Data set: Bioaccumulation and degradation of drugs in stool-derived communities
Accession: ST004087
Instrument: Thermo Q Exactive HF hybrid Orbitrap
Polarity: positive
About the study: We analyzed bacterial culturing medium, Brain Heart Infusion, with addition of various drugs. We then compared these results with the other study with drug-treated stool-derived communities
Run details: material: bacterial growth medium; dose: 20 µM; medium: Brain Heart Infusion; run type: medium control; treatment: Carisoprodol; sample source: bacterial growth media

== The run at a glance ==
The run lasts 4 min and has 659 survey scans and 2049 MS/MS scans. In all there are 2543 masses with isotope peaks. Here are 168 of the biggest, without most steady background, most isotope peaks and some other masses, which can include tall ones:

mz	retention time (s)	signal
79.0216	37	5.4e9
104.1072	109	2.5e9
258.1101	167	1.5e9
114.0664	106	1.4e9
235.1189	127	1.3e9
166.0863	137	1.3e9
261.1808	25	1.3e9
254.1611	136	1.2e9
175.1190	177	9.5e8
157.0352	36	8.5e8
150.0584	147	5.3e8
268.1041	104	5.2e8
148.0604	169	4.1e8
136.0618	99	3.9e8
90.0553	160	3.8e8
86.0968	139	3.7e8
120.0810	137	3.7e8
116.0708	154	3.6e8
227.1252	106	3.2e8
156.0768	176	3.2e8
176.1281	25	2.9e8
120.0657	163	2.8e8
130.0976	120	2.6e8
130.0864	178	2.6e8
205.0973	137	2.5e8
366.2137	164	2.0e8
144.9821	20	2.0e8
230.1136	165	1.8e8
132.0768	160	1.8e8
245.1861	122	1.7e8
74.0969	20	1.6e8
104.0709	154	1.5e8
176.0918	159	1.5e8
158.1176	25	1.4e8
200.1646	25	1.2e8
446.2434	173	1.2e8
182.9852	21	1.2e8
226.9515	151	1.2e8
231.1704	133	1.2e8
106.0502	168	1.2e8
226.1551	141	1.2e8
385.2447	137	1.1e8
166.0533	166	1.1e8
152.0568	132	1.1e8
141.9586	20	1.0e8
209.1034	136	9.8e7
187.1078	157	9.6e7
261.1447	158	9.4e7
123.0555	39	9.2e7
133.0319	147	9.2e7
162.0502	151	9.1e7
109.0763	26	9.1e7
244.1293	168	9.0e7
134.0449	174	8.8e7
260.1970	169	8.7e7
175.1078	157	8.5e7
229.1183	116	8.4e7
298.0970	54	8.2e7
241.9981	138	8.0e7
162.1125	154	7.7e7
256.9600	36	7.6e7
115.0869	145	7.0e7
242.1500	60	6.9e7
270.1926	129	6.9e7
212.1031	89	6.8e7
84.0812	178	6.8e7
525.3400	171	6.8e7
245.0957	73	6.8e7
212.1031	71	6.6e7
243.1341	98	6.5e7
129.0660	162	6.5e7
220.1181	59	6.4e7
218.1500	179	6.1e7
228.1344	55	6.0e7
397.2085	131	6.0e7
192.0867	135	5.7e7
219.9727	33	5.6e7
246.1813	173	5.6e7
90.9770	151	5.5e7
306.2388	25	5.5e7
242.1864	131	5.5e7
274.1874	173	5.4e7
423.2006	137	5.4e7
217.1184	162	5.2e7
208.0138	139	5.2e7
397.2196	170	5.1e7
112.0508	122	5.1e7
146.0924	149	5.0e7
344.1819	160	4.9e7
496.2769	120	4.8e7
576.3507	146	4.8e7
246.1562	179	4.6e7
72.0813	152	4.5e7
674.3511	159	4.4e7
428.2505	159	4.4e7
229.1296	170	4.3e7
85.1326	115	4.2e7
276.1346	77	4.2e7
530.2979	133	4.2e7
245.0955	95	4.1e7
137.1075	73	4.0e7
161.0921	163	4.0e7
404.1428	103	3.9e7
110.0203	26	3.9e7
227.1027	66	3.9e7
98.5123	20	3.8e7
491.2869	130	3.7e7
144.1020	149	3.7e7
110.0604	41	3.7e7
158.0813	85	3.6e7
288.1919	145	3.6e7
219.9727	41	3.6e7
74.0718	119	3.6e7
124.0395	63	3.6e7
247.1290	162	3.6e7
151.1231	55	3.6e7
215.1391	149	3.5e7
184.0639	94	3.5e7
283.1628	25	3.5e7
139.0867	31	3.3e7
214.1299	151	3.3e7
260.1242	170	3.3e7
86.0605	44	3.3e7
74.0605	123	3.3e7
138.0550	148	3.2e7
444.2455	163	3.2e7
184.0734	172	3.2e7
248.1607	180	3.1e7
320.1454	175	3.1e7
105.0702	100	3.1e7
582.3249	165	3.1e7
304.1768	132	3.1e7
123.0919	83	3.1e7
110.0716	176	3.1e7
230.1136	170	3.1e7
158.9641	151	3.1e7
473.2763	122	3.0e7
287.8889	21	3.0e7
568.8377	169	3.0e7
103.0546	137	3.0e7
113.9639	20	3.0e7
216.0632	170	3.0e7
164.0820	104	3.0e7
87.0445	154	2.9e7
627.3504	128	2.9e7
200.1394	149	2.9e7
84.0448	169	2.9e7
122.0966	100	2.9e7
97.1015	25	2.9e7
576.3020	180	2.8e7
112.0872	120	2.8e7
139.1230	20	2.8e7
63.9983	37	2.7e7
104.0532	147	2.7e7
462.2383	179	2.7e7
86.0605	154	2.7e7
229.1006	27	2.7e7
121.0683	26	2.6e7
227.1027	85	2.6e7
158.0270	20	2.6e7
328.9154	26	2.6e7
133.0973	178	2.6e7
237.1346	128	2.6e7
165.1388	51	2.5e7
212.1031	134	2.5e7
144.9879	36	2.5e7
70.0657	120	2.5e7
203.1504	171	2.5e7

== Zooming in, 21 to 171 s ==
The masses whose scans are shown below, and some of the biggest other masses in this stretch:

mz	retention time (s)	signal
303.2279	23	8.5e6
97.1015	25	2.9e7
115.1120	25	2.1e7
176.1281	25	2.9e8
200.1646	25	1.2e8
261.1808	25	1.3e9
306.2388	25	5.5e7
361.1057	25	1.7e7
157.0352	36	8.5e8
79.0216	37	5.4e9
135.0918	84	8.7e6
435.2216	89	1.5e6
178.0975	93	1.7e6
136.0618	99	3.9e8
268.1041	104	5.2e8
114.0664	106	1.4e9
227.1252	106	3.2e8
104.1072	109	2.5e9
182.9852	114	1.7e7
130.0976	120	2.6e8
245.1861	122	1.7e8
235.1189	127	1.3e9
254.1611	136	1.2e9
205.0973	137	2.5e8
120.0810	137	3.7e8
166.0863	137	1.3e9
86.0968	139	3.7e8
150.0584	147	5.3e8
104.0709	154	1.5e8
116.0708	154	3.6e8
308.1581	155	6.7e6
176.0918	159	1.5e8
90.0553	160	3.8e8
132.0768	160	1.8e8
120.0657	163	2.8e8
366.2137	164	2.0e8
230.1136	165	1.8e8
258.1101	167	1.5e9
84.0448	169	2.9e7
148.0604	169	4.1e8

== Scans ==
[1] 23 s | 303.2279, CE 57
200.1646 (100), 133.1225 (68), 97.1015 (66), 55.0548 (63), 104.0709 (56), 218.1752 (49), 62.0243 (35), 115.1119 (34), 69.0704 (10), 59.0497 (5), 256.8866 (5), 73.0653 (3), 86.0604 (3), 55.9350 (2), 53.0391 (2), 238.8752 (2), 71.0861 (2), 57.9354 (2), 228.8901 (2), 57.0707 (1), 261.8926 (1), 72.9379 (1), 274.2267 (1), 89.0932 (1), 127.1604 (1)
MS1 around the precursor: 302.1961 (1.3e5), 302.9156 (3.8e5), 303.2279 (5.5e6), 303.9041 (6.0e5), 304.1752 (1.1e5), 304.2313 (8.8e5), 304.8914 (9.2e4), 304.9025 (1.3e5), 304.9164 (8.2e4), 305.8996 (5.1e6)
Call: Tentatively CCCC(C)(COC(=O)NC(C)C)COC(=O)NC(C)C (C15H30N2O4, [M+H]+). Estimated probability 0.67. Class: Carboxylic acids and derivatives.
Assigned peaks: 55.0548 C4H7+ | 59.0497 C3H7O+ | 62.0243 CH4NO2+ | 69.0704 C5H9+ | 97.1015 C7H13+ | 104.0709 C4H10NO2+ | 115.1119 C7H15O+ | 133.1225 C7H17O2+ | 200.1646 C11H22NO2+ | 218.1752 C11H24NO3+ (loss of C4H7NO)
Possible structures for C15H30N2O4 [M+H]+ (probability): CCCC(C)(COC(=O)NC(C)C)COC(=O)NC(C)C (0.67) | other (0.33)

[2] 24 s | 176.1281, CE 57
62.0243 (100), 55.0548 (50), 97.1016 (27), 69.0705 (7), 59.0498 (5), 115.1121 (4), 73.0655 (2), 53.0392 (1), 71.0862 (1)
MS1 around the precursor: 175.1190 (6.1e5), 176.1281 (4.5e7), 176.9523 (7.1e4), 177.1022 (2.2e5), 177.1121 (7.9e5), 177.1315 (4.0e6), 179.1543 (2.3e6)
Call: The ion is C8H18NO3+. Estimated probability 1.00. Class: Carboxylic acids and derivatives.
Assigned peaks: 55.0548 C4H7+ | 59.0498 C3H7O+ | 62.0243 CH4NO2+ | 69.0705 C5H9+ | 97.1016 C7H13+ (loss of CH5NO3)

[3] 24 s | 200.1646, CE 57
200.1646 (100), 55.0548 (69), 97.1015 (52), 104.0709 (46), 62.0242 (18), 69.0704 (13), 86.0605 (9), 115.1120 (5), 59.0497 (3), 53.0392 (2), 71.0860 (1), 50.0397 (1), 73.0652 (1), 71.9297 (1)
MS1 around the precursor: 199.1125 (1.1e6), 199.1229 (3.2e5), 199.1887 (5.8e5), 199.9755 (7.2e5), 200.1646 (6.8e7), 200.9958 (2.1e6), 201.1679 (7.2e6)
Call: Tentative composition C11H22NO2+. Estimated probability 0.85.
Assigned peaks: 55.0548 C4H7+ | 62.0242 CH4NO2+ | 69.0704 C5H9+ | 86.0605 C4H8NO+ | 97.1015 C7H13+ | 104.0709 C4H10NO2+ (loss of C7H12) | 115.1120 C7H15O+ (loss of C4H7NO) | 200.1646 C11H22NO2+ (precursor)

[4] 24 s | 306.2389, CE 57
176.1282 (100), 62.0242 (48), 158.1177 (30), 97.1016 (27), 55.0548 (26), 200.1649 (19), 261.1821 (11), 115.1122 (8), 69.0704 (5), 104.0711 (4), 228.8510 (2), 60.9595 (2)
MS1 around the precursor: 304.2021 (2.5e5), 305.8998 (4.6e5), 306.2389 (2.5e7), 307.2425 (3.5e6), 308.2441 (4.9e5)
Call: Likely formula C14H28N2O4 ([M+NH4]+, ion C14H32N3O4+). Estimated probability 0.70. Class: Carboxylic acids and derivatives.
Assigned peaks: 55.0548 C4H7+ | 62.0242 CH4NO2+ | 69.0704 C5H9+ | 97.1016 C7H13+ | 104.0711 C4H10NO2+ | 115.1122 C7H15O+ | 158.1177 C8H16NO2+ | 176.1282 C8H18NO3+ | 200.1649 C11H22NO2+ | 261.1821 C12H25N2O4+ (loss of C2H7N)

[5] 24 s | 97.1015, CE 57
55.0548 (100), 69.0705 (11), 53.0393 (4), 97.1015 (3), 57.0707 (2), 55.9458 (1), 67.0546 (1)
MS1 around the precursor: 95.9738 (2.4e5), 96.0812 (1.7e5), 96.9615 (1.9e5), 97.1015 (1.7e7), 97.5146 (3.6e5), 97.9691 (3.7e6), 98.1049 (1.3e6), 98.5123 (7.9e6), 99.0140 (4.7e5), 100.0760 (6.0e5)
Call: Elutes with scan 4, which has this ion among its fragments, so it may be a piece broken off in the ion source. Without that clue: The ion is C7H13+. Estimated probability 0.99.
Assigned peaks: 53.0393 C4H5+ (loss of C3H8) | 55.0548 C4H7+ (loss of C3H6) | 69.0705 C5H9+ (loss of C2H4) | 97.1015 C7H13+ (precursor)

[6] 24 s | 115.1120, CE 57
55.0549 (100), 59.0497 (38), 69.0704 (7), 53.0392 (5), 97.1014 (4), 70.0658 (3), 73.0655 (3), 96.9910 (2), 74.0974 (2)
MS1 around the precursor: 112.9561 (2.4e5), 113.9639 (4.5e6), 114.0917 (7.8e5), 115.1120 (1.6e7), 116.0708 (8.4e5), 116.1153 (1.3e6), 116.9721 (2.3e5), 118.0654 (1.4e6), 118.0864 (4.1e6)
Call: The ion is C7H15O+. Estimated probability 1.00. Class: Organooxygen compounds.
Assigned peaks: 53.0392 C4H5+ | 55.0549 C4H7+ (loss of C3H8O) | 59.0497 C3H7O+ (loss of C4H8) | 69.0704 C5H9+ (loss of C2H6O) | 97.1014 C7H13+ (loss of H2O)

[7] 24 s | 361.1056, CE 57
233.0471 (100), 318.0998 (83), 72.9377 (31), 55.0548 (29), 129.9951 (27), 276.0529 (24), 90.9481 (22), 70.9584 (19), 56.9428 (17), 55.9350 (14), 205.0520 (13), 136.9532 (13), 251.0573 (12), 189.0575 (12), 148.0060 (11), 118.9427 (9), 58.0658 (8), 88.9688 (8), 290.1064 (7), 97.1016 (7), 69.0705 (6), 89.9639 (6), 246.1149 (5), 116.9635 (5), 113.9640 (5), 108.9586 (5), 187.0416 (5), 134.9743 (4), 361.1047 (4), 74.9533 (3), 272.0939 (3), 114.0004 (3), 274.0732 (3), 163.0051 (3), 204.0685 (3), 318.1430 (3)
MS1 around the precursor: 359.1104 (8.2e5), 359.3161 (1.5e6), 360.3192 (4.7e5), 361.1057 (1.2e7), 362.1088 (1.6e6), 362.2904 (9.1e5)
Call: Likely iron adduct ion: FeC13H25N2O6+. Estimated probability 0.72.

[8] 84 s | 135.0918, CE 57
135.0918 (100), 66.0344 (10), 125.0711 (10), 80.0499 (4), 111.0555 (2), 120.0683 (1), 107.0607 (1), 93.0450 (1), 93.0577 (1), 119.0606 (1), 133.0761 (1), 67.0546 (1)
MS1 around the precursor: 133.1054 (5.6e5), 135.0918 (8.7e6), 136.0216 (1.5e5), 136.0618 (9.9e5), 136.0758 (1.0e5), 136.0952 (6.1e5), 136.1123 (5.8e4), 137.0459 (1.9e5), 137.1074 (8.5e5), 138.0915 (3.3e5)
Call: The ion is C8H11N2+. Estimated probability 0.98.
Assigned peaks: 66.0344 C4H4N+ (loss of C4H7N) | 67.0546 C5H7+ (loss of C3H4N2) | 80.0499 C5H6N+ (loss of C3H5N) | 93.0450 C5H5N2+ (loss of C3H6) | 107.0607 C6H7N2+ (loss of C2H4) | 119.0606 C7H7N2+ (loss of CH4) | 120.0683 C7H8N2+• | 135.0918 C8H11N2+ (precursor)

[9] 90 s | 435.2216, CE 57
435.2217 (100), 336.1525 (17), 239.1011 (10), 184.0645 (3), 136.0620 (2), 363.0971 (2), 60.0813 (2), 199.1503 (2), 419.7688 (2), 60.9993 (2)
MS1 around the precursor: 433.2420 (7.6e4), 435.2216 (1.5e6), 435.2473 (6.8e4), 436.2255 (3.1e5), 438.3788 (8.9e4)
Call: The ion is C19H32N4NaO6+. Another ion of the same compound would help confirm this.

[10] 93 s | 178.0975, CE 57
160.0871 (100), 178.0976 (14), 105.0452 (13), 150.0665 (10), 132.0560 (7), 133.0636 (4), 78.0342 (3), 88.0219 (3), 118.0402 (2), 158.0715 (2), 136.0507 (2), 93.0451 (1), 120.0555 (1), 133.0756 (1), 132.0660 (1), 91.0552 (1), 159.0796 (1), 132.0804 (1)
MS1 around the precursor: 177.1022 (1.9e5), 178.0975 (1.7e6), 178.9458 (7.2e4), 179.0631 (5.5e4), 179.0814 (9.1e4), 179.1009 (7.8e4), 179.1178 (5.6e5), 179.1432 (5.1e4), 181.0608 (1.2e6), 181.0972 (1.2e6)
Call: Likely formula C9H11N3O ([M+H]+, ion C9H12N3O+). Estimated probability 0.99.
Assigned peaks: 105.0452 C6H5N2+ (loss of C3H7NO) | 132.0560 C7H6N3+ (loss of C2H6O) | 150.0665 C7H8N3O+ (loss of C2H4) | 160.0871 C9H10N3+ (loss of H2O) | 178.0976 C9H12N3O+ (precursor)
Possible structures for C9H11N3O [M+H]+ (probability): OCCCc1ncnc2[nH]ccc12 (in silico) (0.16) | other (0.84)

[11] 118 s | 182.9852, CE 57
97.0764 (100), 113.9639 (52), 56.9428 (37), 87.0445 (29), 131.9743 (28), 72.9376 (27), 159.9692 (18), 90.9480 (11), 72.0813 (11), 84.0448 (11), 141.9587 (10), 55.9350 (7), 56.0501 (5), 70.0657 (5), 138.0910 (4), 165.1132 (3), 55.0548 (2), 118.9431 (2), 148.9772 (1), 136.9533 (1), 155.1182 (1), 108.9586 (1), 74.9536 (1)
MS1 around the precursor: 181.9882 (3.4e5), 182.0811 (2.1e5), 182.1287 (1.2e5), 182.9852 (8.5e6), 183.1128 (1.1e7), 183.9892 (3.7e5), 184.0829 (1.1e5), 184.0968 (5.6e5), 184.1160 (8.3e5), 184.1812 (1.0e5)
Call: Likely iron adduct ion: FeC5H7N2O2+. Estimated probability 0.92. The spectrum may be mixed.

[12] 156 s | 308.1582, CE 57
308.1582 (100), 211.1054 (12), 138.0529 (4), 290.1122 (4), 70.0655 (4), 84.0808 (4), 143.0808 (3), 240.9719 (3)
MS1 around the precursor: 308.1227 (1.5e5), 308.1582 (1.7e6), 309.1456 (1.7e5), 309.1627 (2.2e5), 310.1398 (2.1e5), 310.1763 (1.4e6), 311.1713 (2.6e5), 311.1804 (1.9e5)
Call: Likely formula C13H23N3O4 ([M+Na]+, ion C13H23N3NaO4+). Estimated probability 0.86.
Assigned peaks: 70.0655 C4H8N+ | 84.0808 C5H10N+ | 138.0529 C5H9NNaO2+ | 211.1054 C8H16N2NaO3+ (loss of C5H7NO) | 308.1582 C13H23N3NaO4+ (precursor)

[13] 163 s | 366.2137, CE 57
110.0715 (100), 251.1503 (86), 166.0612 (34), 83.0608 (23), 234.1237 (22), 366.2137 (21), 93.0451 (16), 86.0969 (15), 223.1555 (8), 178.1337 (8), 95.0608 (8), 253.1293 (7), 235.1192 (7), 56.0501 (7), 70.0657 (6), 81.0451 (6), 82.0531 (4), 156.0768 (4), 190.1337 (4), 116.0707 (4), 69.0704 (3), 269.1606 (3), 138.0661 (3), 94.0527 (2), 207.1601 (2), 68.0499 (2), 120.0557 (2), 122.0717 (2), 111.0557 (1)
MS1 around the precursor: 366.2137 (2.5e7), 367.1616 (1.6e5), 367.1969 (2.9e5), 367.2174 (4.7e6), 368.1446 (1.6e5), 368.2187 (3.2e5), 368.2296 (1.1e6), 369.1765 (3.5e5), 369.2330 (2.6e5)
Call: Likely formula C17H27N5O4 ([M+H]+, ion C17H28N5O4+). Estimated probability 0.95.
Assigned peaks: 56.0501 C3H6N+ | 70.0657 C4H8N+ | 81.0451 C4H5N2+ | 83.0608 C4H7N2+ | 86.0969 C5H12N+ | 93.0451 C5H5N2+ | 95.0608 C5H7N2+ | 110.0715 C5H8N3+ | 156.0768 C6H10N3O2+ | 166.0612 C7H8N3O2+ | 178.1337 C10H16N3+ | 223.1555 C11H19N4O+ | 234.1237 C12H16N3O2+ | 235.1192 C11H15N4O2+ | 251.1503 C12H19N4O2+ | 253.1293 C11H17N4O3+ | 366.2137 C17H28N5O4+ (precursor)
Possible structures for C17H27N5O4 [M+H]+ (probability): CC(C)CC(N)C(=O)NC(Cc1cnc[nH]1)C(=O)N1CCCC1C(=O)O (0.47) | CCC(C)C(N)C(=O)NC(Cc1cnc[nH]1)C(=O)N1CCCC1C(=O)O (0.11) | other (0.42)

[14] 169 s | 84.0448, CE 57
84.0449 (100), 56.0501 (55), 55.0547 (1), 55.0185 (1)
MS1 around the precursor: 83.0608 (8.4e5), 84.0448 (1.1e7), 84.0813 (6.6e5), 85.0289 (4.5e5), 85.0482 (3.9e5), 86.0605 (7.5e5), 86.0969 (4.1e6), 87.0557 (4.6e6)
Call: The ion is C4H6NO+. Estimated probability 0.95.
Assigned peaks: 56.0501 C3H6N+ (loss of CO) | 84.0449 C4H6NO+ (precursor)

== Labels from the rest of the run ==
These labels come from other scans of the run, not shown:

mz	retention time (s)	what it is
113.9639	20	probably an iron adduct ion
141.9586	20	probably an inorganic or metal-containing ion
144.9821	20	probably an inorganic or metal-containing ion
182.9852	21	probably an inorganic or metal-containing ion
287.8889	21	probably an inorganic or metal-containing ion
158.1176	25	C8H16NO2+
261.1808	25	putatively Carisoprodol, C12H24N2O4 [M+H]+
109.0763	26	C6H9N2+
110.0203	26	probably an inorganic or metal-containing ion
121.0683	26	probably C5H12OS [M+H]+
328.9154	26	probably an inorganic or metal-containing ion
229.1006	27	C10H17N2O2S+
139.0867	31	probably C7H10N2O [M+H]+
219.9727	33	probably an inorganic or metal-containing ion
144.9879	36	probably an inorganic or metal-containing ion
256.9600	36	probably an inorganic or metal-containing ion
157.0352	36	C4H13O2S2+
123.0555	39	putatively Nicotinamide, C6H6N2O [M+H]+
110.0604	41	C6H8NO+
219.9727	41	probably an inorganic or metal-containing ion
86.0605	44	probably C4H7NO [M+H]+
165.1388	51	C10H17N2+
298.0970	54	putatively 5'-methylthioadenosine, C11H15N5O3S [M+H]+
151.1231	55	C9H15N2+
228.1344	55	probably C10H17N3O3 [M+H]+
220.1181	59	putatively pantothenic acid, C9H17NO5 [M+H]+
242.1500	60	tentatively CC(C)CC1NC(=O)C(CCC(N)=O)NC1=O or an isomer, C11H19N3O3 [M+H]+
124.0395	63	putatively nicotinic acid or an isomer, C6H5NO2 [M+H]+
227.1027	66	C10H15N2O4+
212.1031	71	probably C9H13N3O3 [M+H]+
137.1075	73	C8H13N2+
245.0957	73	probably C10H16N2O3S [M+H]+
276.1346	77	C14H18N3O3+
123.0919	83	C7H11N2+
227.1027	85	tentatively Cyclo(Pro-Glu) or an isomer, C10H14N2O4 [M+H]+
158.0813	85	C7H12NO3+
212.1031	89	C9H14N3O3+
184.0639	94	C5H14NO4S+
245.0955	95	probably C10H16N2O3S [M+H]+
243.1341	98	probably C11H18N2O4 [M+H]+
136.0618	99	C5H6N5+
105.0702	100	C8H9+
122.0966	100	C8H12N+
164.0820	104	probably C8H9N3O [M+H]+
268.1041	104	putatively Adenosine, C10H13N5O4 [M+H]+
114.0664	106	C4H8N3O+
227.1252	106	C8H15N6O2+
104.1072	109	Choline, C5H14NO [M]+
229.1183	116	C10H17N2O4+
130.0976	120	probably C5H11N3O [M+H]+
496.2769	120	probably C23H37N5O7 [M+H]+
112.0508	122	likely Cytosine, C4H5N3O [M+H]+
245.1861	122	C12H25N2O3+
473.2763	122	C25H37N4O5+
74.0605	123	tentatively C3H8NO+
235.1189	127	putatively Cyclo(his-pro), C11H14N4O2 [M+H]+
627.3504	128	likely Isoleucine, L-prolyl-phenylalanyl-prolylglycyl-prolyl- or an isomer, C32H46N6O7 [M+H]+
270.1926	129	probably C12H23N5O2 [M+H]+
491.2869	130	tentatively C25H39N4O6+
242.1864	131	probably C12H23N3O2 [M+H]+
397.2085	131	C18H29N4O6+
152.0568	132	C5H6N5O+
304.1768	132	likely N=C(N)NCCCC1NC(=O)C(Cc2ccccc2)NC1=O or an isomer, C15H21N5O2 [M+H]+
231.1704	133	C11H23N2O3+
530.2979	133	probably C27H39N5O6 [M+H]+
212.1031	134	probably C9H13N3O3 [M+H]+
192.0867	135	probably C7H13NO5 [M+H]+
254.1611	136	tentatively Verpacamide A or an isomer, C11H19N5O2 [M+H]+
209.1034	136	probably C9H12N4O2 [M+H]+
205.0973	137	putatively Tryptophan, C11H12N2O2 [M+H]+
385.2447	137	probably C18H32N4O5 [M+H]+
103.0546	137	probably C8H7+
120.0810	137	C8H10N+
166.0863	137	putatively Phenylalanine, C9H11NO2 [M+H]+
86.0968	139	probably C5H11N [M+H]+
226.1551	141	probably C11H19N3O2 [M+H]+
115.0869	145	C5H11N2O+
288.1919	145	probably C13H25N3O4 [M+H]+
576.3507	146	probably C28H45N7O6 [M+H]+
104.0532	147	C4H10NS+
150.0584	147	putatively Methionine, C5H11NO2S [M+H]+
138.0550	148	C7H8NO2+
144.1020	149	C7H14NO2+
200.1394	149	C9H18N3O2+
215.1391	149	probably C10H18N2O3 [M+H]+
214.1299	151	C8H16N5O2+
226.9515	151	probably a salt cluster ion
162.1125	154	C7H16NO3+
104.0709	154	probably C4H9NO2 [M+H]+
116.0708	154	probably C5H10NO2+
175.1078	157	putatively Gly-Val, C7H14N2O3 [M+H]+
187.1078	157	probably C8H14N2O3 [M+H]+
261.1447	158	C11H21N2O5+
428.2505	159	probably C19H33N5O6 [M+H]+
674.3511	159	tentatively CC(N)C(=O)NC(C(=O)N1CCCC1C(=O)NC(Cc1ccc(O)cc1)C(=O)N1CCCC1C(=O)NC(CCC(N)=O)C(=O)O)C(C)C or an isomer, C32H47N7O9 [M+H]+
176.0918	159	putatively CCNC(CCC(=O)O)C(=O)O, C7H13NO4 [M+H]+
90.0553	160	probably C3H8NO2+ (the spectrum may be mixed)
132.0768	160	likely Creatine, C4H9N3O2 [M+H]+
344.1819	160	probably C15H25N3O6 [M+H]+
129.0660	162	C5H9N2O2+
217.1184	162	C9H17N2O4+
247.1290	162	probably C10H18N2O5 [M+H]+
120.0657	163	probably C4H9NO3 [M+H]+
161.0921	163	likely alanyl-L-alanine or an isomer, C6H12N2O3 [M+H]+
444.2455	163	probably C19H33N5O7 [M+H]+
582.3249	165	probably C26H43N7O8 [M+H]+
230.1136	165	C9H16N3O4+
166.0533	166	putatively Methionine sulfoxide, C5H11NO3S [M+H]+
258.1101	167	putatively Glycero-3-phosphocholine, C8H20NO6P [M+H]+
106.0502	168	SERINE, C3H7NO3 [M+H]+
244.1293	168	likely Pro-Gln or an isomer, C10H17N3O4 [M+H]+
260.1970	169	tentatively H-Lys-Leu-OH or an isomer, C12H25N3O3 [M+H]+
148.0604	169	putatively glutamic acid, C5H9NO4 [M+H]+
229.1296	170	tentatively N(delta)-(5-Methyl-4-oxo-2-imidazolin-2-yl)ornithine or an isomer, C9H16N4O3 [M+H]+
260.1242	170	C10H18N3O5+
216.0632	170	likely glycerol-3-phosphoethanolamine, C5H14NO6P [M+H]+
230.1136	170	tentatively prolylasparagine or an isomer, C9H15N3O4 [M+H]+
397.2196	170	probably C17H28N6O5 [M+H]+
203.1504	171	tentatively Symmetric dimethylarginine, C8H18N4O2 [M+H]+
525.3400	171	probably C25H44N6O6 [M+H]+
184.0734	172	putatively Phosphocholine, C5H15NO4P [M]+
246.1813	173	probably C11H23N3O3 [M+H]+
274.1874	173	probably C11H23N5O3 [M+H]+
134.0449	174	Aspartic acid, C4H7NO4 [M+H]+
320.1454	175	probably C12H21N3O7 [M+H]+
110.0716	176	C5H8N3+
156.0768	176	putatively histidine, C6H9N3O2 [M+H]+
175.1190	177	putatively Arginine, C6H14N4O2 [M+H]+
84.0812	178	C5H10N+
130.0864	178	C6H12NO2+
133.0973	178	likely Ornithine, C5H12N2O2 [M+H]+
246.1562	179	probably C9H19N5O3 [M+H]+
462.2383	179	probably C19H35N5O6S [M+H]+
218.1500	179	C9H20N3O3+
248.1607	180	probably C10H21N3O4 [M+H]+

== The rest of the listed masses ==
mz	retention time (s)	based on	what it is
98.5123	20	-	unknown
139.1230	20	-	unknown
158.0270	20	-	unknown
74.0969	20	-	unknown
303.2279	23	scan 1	tentatively CCCC(C)(COC(=O)NC(C)C)COC(=O)NC(C)C, C15H30N2O4 [M+H]+
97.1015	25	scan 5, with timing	C7H13+, probably an in-source fragment of the molecule that gives 306.2388 (C14H28N2O4)
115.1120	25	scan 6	C7H15O+
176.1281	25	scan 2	C8H18NO3+
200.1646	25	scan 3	tentatively C11H22NO2+
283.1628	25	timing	probably [M+Na]+ of the molecule that gives 261.1808 (putatively Carisoprodol)
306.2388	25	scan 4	probably C14H28N2O4 [M+NH4]+
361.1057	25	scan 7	probably an iron adduct ion
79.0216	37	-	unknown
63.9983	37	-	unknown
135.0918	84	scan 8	C8H11N2+
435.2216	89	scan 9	probably C19H32N4NaO6+
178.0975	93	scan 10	probably C9H11N3O [M+H]+
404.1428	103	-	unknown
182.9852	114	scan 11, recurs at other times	probably an iron adduct ion (perhaps background, or a peak's tail)
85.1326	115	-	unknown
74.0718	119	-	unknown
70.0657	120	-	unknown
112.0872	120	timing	probably [M+H-H2O]+ of the molecule that gives 130.0976 (C5H11N3O)
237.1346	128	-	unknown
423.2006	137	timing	probably [M+K]+ of the molecule that gives 385.2447 (C18H32N4O5)
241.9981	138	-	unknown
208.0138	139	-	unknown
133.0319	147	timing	probably [M+H-NH3]+ of the molecule that gives 150.0584 (putatively Methionine)
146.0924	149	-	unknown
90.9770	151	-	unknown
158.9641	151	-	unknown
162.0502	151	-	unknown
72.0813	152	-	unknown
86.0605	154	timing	probably [M+H-H2O]+ of the molecule that gives 104.0709 (C4H9NO2)
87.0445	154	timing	probably [M+H-NH3]+ of the molecule that gives 104.0709 (C4H9NO2)
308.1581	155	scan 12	probably C13H23N3O4 [M+Na]+
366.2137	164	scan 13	probably C17H27N5O4 [M+H]+
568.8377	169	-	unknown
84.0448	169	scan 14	C4H6NO+
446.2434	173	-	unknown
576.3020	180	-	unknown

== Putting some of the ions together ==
- At 25 s, 2 masses probably come from one molecule, putatively Carisoprodol (C12H24N2O4): 261.1808 [M+H]+ and 283.1628 [M+Na]+.
- At 25 s, 2 masses probably come from one molecule, C14H28N2O4: 306.2388 [M+NH4]+ and 97.1015 fragment.
- At 120 s, 2 masses probably come from one molecule, C5H11N3O: 130.0976 [M+H]+ and 112.0872 [M+H-H2O]+.
- At 137 s, 2 masses probably come from one molecule, C18H32N4O5: 385.2447 [M+H]+ and 423.2006 [M+K]+.
- At 147 s, 2 masses probably come from one molecule, putatively Methionine (C5H11NO2S): 150.0584 [M+H]+ and 133.0319 [M+H-NH3]+.
- At 154 s, 3 masses probably come from one molecule, C4H9NO2: 104.0709 [M+H]+, 86.0605 [M+H-H2O]+ and 87.0445 [M+H-NH3]+.